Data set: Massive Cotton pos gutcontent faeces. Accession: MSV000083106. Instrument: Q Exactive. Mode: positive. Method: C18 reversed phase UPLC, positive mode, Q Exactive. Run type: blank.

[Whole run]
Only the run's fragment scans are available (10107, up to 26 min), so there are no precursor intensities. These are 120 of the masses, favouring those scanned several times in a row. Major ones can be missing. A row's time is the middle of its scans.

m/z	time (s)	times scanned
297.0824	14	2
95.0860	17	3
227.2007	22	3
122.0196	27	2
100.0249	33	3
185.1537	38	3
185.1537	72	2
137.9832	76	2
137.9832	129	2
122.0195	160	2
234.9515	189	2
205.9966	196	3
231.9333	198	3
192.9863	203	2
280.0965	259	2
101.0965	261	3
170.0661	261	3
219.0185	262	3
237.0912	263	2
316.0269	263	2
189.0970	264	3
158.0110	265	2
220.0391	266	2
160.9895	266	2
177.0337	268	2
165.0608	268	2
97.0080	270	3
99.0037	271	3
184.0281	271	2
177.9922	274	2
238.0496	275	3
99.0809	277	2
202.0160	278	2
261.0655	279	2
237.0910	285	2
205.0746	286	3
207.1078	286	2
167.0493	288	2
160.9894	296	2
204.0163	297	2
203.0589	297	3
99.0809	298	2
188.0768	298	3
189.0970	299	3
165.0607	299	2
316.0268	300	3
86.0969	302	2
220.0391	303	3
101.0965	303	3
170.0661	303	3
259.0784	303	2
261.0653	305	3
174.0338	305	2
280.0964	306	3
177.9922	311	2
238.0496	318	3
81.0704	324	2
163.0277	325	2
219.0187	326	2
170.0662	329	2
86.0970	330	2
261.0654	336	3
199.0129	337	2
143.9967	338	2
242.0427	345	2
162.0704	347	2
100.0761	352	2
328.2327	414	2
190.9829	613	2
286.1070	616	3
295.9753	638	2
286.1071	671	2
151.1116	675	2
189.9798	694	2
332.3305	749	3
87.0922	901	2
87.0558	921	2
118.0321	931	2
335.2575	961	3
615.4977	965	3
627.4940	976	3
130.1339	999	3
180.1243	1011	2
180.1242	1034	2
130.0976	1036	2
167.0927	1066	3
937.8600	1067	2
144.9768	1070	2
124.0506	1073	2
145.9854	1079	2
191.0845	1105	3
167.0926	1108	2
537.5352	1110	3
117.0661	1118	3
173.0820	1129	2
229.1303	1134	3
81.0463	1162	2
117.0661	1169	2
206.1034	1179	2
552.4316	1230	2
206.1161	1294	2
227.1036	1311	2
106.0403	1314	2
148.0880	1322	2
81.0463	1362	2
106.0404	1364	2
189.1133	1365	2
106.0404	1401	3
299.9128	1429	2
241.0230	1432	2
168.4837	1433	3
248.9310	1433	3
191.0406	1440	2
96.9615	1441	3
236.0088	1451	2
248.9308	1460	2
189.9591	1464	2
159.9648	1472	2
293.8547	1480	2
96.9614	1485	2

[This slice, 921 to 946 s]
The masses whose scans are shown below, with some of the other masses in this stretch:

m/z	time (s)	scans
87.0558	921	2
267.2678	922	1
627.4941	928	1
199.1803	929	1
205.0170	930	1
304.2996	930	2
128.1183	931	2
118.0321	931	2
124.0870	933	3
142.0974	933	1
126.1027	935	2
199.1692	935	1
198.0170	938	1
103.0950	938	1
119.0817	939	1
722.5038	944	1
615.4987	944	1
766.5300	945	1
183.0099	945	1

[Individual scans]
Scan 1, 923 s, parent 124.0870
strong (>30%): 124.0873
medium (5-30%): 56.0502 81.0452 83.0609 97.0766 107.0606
Composition C6H10N3+; not identified further. (p = 1.00).
Assigned peaks: 124.0873 C6H10N3+ precursor; 107.0606 C6H7N2+; 97.0766 C5H9N2+; 83.0609 C4H7N2+; 81.0452 C4H5N2+; 56.0502 C3H6N+

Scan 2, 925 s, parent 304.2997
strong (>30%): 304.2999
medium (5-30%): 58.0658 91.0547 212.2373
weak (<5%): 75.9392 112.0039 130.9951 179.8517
Benzododecinium, CCCCCCCCCCCC[N+](C)(C)Cc1ccccc1 or a close isomer (C21H38N, [M]+). (p = 0.94).
Assigned peaks: 304.2999 C21H38N+ precursor; 212.2373 C14H30N+; 91.0547 C7H7+; 58.0658 C3H8N+

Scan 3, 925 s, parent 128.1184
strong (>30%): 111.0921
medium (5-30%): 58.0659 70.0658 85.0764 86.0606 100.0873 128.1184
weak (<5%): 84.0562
Composition C6H14N3+; not identified further. (p = 1.00).
Assigned peaks: 128.1184 C6H14N3+ precursor; 111.0921 C6H11N2+; 100.0873 C4H10N3+; 85.0764 C4H9N2+; 70.0658 C4H8N+; 58.0659 C3H8N+
Chance of each structure for C6H13N3 [M+H]+: 3-(3-aminopropylamino)propanenitrile, N#CCCNCCCN: 0.10; (2-methyl-1,4,5,6-tetrahydropyrimidin-6-yl)methanamine, CC1=NCCC(CN)N1: 0.06; none of these: 0.84

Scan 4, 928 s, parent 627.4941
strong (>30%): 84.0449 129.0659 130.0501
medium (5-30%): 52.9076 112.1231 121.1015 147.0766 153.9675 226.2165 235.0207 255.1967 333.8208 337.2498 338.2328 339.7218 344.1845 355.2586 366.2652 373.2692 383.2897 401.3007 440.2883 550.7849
By mass alone: 147.0766 C5H11N2O3+, 130.0501 C5H8NO3+, 129.0659 C5H9N2O2+, 121.1015 C9H13+, 84.0449 C4H6NO+. Commonly read as 84.0449 (glutamate or glutamine fragment), though other structures fit.

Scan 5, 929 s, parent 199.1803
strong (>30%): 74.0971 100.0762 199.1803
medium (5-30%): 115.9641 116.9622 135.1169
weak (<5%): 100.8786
C11H23N2O+; most likely C11H22N2O as [M+H]+. No structure assigned. (p = 0.93).
Assigned peaks: 199.1803 C11H23N2O+ precursor; 135.1169 C10H15+; 100.0762 C5H10NO+; 74.0971 C4H12N+
Chance of each structure for C11H22N2O [M+H]+: 3-cyclohexyl-1,1-diethylurea, CCN(CC)C(=O)NC1CCCCC1: 0.20; none of these: 0.80

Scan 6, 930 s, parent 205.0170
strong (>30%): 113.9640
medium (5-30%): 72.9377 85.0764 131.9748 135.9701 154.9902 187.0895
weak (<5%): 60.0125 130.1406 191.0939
Reads as inorganic or metal-containing ion. (p = 0.80)

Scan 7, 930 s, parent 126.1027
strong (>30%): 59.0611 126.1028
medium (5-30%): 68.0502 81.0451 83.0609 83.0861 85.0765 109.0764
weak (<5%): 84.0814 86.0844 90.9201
Composition C6H12N3+; not identified further. (p = 1.00).
Assigned peaks: 126.1028 C6H12N3+ precursor; 109.0764 C6H9N2+; 85.0765 C4H9N2+; 84.0814 C5H10N+; 83.0609 C4H7N2+; 81.0451 C4H5N2+; 68.0502 C4H6N+; 59.0611 C2H7N2+

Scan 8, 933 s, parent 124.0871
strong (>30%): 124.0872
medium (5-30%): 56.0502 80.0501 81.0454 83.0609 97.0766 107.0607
Composition C6H10N3+; not identified further. (p = 1.00).
Assigned peaks: 124.0872 C6H10N3+ precursor; 107.0607 C6H7N2+; 97.0766 C5H9N2+; 83.0609 C4H7N2+; 81.0454 C4H5N2+; 80.0501 C5H6N+; 56.0502 C3H6N+

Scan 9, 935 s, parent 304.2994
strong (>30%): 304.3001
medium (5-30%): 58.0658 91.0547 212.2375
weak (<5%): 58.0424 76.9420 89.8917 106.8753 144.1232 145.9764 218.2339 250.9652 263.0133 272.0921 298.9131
Tentatively Benzododecinium, CCCCCCCCCCCC[N+](C)(C)Cc1ccccc1 or a related isomer (C21H38N, [M]+). The call may need more than this one scan. (p = 0.58).
Assigned peaks: 304.3001 C21H38N+ precursor; 212.2375 C14H30N+; 91.0547 C7H7+; 58.0658 C3H8N+

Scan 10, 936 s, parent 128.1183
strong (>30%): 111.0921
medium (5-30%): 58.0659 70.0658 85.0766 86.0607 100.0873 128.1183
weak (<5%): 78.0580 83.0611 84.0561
Composition C6H14N3+; not identified further. (p = 1.00).
Assigned peaks: 128.1183 C6H14N3+ precursor; 111.0921 C6H11N2+; 100.0873 C4H10N3+; 85.0766 C4H9N2+; 70.0658 C4H8N+; 58.0659 C3H8N+
Chance of each structure for C6H13N3 [M+H]+: 3-(3-aminopropylamino)propanenitrile, N#CCCNCCCN: 0.10; (2-methyl-1,4,5,6-tetrahydropyrimidin-6-yl)methanamine, CC1=NCCC(CN)N1: 0.06; none of these: 0.84

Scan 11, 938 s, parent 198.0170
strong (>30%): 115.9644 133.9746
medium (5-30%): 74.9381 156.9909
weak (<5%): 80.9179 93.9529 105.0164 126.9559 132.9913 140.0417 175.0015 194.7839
Reads as inorganic or metal-containing ion. (p = 0.80)

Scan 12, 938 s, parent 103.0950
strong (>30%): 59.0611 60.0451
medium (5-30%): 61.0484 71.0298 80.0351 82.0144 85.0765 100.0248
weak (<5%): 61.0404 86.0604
Unknown.

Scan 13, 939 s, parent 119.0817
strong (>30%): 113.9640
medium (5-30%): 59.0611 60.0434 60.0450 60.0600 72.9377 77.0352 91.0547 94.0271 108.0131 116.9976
Composition C4H11N2O2+; not identified further. This ion alone may not settle the call. Some main peaks are unassigned, so the spectrum may be mixed.

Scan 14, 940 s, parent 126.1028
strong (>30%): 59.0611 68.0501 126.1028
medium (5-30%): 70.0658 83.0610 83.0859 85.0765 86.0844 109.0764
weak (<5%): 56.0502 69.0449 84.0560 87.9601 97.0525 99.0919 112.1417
Composition C6H12N3+; not identified further. (p = 1.00).
Assigned peaks: 126.1028 C6H12N3+ precursor; 109.0764 C6H9N2+; 99.0919 C5H11N2+; 85.0765 C4H9N2+; 84.0560 C3H6N3+; 83.0610 C4H7N2+; 70.0658 C4H8N+; 69.0449 C3H5N2+; 68.0501 C4H6N+; 59.0611 C2H7N2+; 56.0502 C3H6N+

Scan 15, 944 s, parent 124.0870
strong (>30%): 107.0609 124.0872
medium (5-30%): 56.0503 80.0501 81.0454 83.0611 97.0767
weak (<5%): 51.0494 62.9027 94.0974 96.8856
Composition C6H10N3+; not identified further. (p = 1.00).
Assigned peaks: 124.0872 C6H10N3+ precursor; 107.0609 C6H7N2+; 97.0767 C5H9N2+; 83.0611 C4H7N2+; 81.0454 C4H5N2+; 80.0501 C5H6N+; 56.0503 C3H6N+

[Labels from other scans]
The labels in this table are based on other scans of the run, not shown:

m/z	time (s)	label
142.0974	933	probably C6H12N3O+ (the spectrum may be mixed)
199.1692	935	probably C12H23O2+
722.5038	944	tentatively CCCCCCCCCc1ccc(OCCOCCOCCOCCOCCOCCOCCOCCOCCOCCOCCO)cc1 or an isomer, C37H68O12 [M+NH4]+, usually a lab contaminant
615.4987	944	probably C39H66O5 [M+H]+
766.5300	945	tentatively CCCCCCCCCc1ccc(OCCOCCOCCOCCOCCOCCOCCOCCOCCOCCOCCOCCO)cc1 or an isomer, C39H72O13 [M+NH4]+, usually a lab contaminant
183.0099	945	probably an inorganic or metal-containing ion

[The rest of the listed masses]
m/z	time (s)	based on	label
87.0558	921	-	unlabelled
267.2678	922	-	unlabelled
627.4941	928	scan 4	unlabelled
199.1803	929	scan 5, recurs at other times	probably C11H22N2O [M+H]+ (perhaps background, or a peak's tail)
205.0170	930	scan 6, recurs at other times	probably an inorganic or metal-containing ion (perhaps background, or a peak's tail)
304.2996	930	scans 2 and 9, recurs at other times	Benzododecinium or an isomer, C21H38N [M]+, usually a lab contaminant (perhaps background, or a peak's tail)
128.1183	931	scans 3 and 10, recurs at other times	C6H14N3+ (perhaps background, or a peak's tail)
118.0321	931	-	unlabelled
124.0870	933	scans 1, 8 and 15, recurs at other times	C6H10N3+ (perhaps background, or a peak's tail)
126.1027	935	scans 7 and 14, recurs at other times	C6H12N3+ (perhaps background, or a peak's tail)
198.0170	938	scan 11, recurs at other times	probably an inorganic or metal-containing ion (perhaps background, or a peak's tail)
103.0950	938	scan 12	unlabelled
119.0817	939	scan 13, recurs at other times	probably C4H11N2O2+ (the spectrum may be mixed) (perhaps background, or a peak's tail)